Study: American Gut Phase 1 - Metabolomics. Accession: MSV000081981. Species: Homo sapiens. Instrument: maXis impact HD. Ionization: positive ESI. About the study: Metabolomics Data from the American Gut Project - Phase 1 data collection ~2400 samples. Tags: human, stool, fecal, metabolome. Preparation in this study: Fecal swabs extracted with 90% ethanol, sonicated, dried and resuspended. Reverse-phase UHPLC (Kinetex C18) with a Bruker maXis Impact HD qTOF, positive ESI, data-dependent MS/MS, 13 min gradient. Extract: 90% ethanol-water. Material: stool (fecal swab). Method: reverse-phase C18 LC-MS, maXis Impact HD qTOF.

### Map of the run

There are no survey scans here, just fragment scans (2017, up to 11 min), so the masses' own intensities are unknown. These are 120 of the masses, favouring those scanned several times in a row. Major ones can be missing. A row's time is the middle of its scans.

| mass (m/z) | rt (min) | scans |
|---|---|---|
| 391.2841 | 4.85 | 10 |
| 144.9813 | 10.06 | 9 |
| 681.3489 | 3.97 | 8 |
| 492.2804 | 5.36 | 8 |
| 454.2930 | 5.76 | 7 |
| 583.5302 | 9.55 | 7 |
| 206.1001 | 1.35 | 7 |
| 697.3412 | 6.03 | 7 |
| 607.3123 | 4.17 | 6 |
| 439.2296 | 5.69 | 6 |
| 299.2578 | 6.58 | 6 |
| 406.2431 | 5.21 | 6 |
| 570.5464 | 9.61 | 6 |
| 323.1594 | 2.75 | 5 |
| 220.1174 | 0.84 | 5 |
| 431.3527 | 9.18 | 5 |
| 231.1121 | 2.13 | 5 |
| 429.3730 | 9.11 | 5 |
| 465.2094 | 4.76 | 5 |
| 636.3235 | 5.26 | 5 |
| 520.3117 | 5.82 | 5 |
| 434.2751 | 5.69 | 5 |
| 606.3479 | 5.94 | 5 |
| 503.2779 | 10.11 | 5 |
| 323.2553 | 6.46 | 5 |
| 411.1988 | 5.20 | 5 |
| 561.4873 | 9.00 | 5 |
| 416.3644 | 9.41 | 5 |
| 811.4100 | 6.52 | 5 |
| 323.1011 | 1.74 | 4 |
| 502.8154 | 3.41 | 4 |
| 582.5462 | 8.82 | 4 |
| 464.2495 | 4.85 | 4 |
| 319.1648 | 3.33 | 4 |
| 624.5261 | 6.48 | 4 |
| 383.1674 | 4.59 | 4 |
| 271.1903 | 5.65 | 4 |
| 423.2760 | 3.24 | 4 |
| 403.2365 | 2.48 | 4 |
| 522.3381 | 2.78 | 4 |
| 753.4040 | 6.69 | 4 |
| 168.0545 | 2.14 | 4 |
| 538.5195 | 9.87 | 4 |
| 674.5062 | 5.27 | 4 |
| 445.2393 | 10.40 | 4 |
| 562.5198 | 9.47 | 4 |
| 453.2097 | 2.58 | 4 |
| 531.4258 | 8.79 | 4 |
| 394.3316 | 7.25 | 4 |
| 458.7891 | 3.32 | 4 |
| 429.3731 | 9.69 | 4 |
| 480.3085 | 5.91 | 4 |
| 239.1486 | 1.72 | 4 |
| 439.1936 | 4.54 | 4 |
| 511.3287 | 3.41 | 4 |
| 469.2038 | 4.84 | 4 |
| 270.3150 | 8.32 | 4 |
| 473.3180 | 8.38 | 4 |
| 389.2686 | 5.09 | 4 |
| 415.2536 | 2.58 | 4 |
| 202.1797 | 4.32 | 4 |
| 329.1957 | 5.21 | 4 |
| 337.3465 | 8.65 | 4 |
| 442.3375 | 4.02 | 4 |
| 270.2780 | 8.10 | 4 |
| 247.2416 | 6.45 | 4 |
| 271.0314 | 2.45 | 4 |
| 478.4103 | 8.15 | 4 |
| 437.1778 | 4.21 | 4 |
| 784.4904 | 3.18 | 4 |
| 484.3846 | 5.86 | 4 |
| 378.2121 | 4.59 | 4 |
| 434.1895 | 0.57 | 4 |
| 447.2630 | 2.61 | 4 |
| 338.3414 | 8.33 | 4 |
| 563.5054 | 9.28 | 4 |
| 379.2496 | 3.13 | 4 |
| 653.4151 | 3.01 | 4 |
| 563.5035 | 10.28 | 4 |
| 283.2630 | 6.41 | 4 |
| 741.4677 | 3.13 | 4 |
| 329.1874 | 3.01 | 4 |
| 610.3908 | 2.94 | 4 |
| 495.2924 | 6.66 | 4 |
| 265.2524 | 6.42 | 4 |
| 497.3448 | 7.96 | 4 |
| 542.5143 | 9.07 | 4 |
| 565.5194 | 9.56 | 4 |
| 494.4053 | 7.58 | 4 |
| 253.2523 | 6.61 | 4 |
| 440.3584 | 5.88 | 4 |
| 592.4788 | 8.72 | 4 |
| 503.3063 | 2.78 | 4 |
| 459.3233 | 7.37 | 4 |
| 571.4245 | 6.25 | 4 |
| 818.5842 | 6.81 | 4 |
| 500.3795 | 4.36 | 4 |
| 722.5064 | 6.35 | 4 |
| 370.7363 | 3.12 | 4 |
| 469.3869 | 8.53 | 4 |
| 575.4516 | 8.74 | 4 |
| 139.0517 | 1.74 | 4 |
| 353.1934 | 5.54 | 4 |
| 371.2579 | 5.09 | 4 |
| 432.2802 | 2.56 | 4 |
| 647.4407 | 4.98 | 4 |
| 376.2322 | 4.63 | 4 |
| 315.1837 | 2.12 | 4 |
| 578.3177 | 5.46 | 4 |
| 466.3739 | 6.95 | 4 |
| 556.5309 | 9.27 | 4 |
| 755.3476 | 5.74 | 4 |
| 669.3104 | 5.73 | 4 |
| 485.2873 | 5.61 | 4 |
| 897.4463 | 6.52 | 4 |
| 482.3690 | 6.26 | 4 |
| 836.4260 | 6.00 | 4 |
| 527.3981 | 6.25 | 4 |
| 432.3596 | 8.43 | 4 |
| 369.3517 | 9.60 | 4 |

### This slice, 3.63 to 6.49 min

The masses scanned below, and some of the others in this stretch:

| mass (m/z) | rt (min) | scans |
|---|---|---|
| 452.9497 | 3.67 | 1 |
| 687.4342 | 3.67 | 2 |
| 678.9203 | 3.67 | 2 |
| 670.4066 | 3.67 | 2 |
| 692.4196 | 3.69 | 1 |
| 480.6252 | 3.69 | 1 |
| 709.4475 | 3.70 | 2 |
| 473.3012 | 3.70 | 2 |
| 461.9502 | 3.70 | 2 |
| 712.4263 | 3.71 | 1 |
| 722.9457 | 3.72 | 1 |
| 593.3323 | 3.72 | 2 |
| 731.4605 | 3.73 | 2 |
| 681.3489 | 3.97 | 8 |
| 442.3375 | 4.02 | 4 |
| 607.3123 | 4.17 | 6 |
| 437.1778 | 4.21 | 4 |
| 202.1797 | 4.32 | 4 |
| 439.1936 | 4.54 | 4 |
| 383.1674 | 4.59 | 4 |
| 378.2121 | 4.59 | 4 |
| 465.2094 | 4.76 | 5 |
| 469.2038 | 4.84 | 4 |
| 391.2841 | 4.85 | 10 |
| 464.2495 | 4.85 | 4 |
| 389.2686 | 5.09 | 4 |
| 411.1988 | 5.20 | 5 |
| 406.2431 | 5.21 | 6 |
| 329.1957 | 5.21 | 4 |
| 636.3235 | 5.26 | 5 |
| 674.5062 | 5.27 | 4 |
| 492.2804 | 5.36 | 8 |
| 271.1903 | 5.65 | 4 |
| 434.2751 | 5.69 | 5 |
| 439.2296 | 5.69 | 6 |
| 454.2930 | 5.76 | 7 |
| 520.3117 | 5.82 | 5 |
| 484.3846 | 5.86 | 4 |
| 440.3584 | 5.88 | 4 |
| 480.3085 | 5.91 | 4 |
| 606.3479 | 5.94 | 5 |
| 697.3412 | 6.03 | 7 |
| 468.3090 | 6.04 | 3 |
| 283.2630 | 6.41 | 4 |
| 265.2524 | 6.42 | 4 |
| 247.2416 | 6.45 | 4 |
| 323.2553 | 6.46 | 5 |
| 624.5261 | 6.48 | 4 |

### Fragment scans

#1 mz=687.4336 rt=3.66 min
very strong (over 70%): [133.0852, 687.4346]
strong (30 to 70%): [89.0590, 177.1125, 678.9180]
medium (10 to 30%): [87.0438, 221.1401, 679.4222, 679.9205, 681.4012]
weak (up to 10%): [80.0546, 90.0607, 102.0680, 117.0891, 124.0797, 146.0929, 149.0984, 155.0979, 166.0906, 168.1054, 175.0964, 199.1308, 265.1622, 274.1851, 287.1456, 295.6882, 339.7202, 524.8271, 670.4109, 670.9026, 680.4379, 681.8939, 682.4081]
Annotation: By mass alone: 89.0590 C4H9O2+, 87.0438 C4H7O2+. Commonly read as 89.0590 (polyethylene glycol unit), though other structures fit.

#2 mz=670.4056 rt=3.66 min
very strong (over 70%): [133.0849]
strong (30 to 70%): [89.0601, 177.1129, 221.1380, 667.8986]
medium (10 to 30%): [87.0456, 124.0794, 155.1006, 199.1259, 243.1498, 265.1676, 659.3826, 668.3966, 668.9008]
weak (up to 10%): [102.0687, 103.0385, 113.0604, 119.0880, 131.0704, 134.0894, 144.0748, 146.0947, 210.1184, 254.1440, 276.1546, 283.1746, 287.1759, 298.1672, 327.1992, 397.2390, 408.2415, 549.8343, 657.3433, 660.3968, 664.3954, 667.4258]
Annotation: By mass alone: 131.0704 C6H11O3+, 103.0385 C4H7O3+, 89.0601 C4H9O2+. Commonly read as 89.0601 (polyethylene glycol unit), though other structures fit.

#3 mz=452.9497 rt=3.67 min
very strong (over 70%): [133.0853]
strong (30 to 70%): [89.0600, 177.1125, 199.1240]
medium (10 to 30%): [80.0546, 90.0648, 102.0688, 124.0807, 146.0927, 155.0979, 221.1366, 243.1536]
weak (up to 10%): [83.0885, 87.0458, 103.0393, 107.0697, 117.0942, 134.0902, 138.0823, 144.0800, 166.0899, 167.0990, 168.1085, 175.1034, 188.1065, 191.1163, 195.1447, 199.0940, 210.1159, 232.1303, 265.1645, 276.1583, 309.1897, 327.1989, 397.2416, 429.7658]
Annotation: By mass alone: 144.0800 C10H10N+, 107.0697 C4H11O3+, 89.0600 C4H9O2+. Commonly read as 89.0600 (polyethylene glycol unit), though other structures fit.

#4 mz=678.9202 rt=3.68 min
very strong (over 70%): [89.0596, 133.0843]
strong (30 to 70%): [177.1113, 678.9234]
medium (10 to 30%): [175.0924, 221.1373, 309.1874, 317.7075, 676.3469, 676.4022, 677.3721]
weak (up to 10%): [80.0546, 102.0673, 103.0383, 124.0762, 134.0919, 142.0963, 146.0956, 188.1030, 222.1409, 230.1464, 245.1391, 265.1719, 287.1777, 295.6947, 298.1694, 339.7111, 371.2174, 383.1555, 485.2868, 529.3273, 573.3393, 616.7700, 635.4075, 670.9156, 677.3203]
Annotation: By mass alone: 146.0956 C10H12N+, 124.0762 C7H10NO+, 103.0383 C4H7O3+, 89.0596 C4H9O2+. Commonly read as 89.0596 (polyethylene glycol unit), though other structures fit.

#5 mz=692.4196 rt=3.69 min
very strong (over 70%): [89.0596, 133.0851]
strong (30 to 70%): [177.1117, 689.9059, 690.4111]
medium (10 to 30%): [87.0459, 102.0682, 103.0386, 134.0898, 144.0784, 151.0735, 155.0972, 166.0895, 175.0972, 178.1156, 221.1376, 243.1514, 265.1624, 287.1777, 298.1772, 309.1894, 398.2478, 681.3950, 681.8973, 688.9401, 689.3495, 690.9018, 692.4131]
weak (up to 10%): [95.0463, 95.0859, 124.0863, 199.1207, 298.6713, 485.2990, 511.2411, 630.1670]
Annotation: Best ion formula, uncertain: C34H62NO13+. This scan alone may not settle the call.
Annotated peaks: m/z 89.0596 C4H9O2+ | m/z 95.0859 C7H11+ | m/z 103.0386 C4H7O3+ | m/z 177.1117 C8H17O4+ | m/z 221.1376 C10H21O5+ | m/z 287.1777 C22H23+ | m/z 298.1772 C16H26O5+• | m/z 309.1894 C14H29O7+ | m/z 692.4131 C34H62NO13+ precursor

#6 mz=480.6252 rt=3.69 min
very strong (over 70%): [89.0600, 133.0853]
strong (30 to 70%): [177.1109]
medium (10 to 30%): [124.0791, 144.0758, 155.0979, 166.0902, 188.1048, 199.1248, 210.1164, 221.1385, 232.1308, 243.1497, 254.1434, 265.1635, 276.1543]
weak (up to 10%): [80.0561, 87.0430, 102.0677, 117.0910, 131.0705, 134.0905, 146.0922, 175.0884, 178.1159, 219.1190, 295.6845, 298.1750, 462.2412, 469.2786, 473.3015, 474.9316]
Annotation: By mass alone: 144.0758 C5H10N3O2+, 131.0705 C6H11O3+, 117.0910 C6H13O2+, 89.0600 C4H9O2+. Commonly read as 89.0600 (polyethylene glycol unit), though other structures fit.

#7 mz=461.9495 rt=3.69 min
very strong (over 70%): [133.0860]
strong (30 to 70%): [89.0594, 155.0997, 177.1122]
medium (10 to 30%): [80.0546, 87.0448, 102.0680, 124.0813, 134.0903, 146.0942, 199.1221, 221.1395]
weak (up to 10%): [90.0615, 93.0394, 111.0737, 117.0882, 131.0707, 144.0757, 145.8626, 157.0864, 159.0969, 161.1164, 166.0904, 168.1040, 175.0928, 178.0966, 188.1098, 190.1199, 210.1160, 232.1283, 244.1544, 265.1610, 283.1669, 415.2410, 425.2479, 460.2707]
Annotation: By mass alone: 144.0757 C5H10N3O2+, 89.0594 C4H9O2+. Commonly read as 89.0594 (polyethylene glycol unit), though other structures fit.

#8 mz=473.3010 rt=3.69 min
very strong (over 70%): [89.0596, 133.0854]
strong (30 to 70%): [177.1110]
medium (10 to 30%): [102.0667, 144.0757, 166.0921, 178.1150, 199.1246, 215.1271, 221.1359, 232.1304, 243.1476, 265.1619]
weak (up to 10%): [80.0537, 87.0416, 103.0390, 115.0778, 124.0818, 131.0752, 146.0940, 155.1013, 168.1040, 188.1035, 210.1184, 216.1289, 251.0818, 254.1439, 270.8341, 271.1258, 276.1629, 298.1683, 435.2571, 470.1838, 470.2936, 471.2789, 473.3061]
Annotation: By mass alone: 144.0757 C5H10N3O2+, 103.0390 C4H7O3+, 89.0596 C4H9O2+. Commonly read as 89.0596 (polyethylene glycol unit), though other structures fit.

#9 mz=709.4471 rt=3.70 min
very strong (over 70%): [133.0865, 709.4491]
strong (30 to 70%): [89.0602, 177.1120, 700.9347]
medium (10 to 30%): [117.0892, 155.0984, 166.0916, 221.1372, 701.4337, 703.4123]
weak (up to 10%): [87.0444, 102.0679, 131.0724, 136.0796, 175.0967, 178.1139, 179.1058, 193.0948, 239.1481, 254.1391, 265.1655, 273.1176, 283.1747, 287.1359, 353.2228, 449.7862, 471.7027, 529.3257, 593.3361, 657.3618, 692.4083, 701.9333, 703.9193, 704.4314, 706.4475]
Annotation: Best ion formula, uncertain: C34H65N2O13+. Another ion of the same compound would help confirm this.
Annotated peaks: m/z 87.0444 C4H7O2+ | m/z 89.0602 C4H9O2+ | m/z 175.0967 C8H15O4+ | m/z 177.1120 C8H17O4+ | m/z 179.1058 C11H15O2+ | m/z 221.1372 C10H21O5+ | m/z 239.1481 C10H23O6+ | m/z 254.1391 C13H20NO4+ | m/z 273.1176 C9H21O9+ | m/z 283.1747 C12H27O7+ | m/z 353.2228 C22H29N2O2+ | m/z 593.3361 C28H51NO12+• | m/z 709.4491 C34H65N2O13+ precursor

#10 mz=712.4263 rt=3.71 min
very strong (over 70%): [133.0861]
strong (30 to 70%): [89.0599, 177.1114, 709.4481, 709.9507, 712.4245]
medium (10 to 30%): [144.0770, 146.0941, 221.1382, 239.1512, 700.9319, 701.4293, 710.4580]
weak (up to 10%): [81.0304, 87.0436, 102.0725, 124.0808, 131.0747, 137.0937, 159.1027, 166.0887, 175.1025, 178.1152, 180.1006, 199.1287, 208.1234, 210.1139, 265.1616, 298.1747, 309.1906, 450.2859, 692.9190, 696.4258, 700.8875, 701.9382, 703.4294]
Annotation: By mass alone: 89.0599 C4H9O2+, 87.0436 C4H7O2+. Commonly read as 89.0599 (polyethylene glycol unit), though other structures fit.

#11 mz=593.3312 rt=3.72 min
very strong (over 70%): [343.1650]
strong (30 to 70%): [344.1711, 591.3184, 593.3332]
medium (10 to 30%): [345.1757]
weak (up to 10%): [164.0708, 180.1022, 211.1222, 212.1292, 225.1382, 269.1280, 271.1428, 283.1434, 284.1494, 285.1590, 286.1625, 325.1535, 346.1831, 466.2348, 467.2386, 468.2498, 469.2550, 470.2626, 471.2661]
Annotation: Likely formula C33H44N4O6 ([M+H]+, ion C33H45N4O6+).
Ranked candidates for C33H44N4O6 [M+H]+: CCC1=C(C)C(=O)NC1CC1=NC(=Cc2[nH]c(CC3NC(=O)C(CC)C3C)c(C)c2CCC(=O)O)C(CCC(=O)O)=C1C (in silico): 0.12 | CCC=C(C)C(Cc1[nH]c(C=C2N=C(CC3NC(=O)C(C)=C3CC)C(C)=C2CCC(=O)O)c(CCC(=O)O)c1C)NC=O: 0.04 | other: 0.84
Annotated peaks: m/z 164.0708 C9H10NO2+ | m/z 211.1222 C14H15N2+ | m/z 285.1590 C17H21N2O2+ | m/z 343.1650 C19H23N2O4+ | m/z 344.1711 C19H24N2O4+• | m/z 593.3332 C33H45N4O6+ precursor

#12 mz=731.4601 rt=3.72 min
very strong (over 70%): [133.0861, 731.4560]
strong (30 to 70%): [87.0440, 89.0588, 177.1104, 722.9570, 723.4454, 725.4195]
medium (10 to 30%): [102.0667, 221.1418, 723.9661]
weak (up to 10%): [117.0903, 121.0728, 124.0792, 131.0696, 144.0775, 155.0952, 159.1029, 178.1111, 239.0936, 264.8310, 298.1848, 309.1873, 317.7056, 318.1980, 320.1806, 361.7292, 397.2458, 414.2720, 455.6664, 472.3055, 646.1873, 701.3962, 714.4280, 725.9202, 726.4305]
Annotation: Best ion formula, uncertain: C38H67O13+. This scan alone may not settle the call.
Annotated peaks: m/z 87.0440 C4H7O2+ | m/z 89.0588 C4H9O2+ | m/z 117.0903 C6H13O2+ | m/z 131.0696 C6H11O3+ | m/z 731.4560 C38H67O13+ precursor

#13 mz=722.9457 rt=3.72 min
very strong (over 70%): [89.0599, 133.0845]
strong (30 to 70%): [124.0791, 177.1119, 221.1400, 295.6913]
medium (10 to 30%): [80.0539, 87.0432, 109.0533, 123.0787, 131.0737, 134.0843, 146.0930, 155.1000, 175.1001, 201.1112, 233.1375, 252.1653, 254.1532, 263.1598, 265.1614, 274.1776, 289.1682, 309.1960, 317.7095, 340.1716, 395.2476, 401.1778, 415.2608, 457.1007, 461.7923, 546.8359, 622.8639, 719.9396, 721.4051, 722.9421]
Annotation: By mass alone: 89.0599 C4H9O2+, 87.0432 C4H7O2+. Commonly read as 89.0599 (polyethylene glycol unit), though other structures fit.

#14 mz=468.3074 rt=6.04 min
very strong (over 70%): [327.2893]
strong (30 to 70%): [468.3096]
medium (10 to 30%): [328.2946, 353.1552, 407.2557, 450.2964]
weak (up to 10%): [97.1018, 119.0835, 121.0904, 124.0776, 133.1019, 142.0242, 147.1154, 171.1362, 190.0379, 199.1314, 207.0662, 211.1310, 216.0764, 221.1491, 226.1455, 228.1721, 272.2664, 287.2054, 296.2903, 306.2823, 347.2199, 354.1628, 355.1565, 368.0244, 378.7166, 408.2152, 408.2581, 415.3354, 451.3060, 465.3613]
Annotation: Fragments are those of a lysophosphatidylethanolamine. Mass fits LPE 17:0, C22H46NO7P, as [M+H]+.
Annotated peaks: m/z 97.1018 C7H13+ | m/z 199.1314 C11H19O3+ | m/z 327.2893 C20H39O3+ | m/z 407.2557 C20H40O6P+ | m/z 450.2964 C22H45NO6P+ | m/z 468.3096 C22H47NO7P+ precursor

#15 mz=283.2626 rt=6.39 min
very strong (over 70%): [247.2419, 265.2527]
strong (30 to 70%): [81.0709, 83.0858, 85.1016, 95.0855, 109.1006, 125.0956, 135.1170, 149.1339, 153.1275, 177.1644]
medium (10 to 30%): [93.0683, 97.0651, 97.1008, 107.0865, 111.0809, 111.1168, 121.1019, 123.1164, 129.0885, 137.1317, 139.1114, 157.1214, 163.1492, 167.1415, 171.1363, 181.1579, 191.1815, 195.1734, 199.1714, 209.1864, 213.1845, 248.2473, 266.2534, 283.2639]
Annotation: Composition C18H35O2+; not identified further.
Annotated peaks: m/z 83.0858 C6H11+ | m/z 85.1016 C6H13+ | m/z 95.0855 C7H11+ | m/z 97.0651 C6H9O+ | m/z 97.1008 C7H13+ | m/z 109.1006 C8H13+ | m/z 111.0809 C7H11O+ | m/z 111.1168 C8H15+ | m/z 121.1019 C9H13+ | m/z 123.1164 C9H15+ | m/z 125.0956 C8H13O+ | m/z 135.1170 C10H15+ | m/z 137.1317 C10H17+ | m/z 139.1114 C9H15O+ | m/z 153.1275 C10H17O+ | m/z 157.1214 C9H17O2+ | m/z 181.1579 C12H21O+ | m/z 195.1734 C13H23O+ | m/z 213.1845 C13H25O2+ | m/z 247.2419 C18H31+ | m/z 265.2527 C18H33O+ | m/z 283.2639 C18H35O2+ precursor

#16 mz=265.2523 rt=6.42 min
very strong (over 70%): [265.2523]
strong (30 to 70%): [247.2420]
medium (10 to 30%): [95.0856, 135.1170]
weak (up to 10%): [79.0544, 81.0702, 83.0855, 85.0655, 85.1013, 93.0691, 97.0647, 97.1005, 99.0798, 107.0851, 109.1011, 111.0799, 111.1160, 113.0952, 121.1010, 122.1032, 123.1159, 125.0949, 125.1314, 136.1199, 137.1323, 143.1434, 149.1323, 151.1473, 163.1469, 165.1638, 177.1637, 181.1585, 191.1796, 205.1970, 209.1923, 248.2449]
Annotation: Composition C18H33O+; not identified further. Likely class: Fatty Acyls.
Annotated peaks: m/z 79.0544 C6H7+ | m/z 81.0702 C6H9+ | m/z 83.0855 C6H11+ | m/z 85.1013 C6H13+ | m/z 93.0691 C7H9+ | m/z 95.0856 C7H11+ | m/z 97.0647 C6H9O+ | m/z 97.1005 C7H13+ | m/z 99.0798 C6H11O+ | m/z 107.0851 C8H11+ | m/z 109.1011 C8H13+ | m/z 111.0799 C7H11O+ | m/z 111.1160 C8H15+ | m/z 121.1010 C9H13+ | m/z 123.1159 C9H15+ | m/z 125.0949 C8H13O+ | m/z 125.1314 C9H17+ | m/z 135.1170 C10H15+ | m/z 137.1323 C10H17+ | m/z 149.1323 C11H17+ | m/z 151.1473 C11H19+ | m/z 163.1469 C12H19+ | m/z 165.1638 C12H21+ | m/z 177.1637 C13H21+ | m/z 247.2420 C18H31+ | m/z 265.2523 C18H33O+ precursor

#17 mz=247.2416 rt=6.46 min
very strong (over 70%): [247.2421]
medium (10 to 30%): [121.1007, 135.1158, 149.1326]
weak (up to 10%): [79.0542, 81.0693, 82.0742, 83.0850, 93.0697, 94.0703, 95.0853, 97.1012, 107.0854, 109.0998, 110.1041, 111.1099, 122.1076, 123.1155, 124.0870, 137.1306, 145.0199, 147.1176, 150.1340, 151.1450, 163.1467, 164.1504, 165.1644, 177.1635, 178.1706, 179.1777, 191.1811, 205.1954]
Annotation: Composition C18H31+; not identified further.
Annotated peaks: m/z 79.0542 C6H7+ | m/z 81.0693 C6H9+ | m/z 83.0850 C6H11+ | m/z 93.0697 C7H9+ | m/z 95.0853 C7H11+ | m/z 97.1012 C7H13+ | m/z 107.0854 C8H11+ | m/z 121.1007 C9H13+ | m/z 135.1158 C10H15+ | m/z 149.1326 C11H17+ | m/z 165.1644 C12H21+ | m/z 177.1635 C13H21+ | m/z 205.1954 C15H25+ | m/z 247.2421 C18H31+ precursor

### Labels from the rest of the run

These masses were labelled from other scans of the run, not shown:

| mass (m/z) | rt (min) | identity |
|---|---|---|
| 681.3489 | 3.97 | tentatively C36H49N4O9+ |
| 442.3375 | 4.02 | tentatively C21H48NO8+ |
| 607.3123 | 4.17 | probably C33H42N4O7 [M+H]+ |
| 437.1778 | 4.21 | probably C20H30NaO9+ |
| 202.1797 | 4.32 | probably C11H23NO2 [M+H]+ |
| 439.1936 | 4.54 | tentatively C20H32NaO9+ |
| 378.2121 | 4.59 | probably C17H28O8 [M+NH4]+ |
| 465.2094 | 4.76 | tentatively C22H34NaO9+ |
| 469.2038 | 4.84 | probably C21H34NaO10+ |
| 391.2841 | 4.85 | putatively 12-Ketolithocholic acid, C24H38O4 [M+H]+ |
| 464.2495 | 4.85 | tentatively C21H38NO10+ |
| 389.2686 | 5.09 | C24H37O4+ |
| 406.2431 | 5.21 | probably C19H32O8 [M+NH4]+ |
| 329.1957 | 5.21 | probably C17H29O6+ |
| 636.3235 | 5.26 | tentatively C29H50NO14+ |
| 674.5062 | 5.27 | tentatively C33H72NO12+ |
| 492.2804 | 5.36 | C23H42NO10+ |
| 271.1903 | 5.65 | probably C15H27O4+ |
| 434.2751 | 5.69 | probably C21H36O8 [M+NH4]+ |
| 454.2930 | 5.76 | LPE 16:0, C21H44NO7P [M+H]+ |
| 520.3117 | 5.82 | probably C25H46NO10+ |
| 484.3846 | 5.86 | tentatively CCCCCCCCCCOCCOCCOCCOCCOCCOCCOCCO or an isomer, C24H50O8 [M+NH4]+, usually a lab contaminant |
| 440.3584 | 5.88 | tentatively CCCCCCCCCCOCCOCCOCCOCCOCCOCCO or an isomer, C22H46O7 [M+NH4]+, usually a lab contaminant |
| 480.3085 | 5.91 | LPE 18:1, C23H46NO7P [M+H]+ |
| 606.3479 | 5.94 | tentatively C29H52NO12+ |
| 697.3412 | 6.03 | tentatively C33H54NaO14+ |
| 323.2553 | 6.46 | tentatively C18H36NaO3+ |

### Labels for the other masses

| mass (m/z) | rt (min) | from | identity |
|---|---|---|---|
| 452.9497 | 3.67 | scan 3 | no label |
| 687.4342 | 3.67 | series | probably a PEG-type polymer or detergent, one of a series with steps of C2H4O |
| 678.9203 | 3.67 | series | probably a PEG-type polymer or detergent, one of a series with steps of C2H4O |
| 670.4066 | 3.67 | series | probably a PEG-type polymer or detergent, one of a series with steps of C2H4O |
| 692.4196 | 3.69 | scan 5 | tentatively C34H62NO13+, in a PEG-type series, so probably a contaminant |
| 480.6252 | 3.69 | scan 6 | no label |
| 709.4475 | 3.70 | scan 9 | tentatively C34H65N2O13+ |
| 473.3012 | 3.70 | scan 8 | no label |
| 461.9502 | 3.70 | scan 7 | no label |
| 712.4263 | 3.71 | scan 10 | no label |
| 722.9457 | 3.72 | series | probably a PEG-type polymer or detergent, one of a series with steps of C2H4O |
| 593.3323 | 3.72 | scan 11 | probably C33H44N4O6 [M+H]+ |
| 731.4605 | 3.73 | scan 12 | tentatively C38H67O13+, in a PEG-type series, so probably a contaminant |
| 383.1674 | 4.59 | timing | probably [M+Na]+ of the molecule that gives 378.2121 (C17H28O8) |
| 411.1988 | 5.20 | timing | probably [M+Na]+ of the molecule that gives 406.2431 (C19H32O8) |
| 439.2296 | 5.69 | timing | probably [M+Na]+ of the molecule that gives 434.2751 (C21H36O8) |
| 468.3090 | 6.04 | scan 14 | LPE 17:0, C22H46NO7P [M+H]+ |
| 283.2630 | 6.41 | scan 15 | C18H35O2+ |
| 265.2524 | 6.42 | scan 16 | C18H33O+ |
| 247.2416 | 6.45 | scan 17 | C18H31+ |
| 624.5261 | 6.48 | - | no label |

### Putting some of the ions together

- At 4.59 min, 2 masses probably come from one molecule, C17H28O8: 378.2121 [M+NH4]+ and 383.1674 [M+Na]+.
- At 5.21 min, 2 masses probably come from one molecule, C19H32O8: 406.2431 [M+NH4]+ and 411.1988 [M+Na]+.
- At 5.69 min, 2 masses probably come from one molecule, C21H36O8: 434.2751 [M+NH4]+ and 439.2296 [M+Na]+.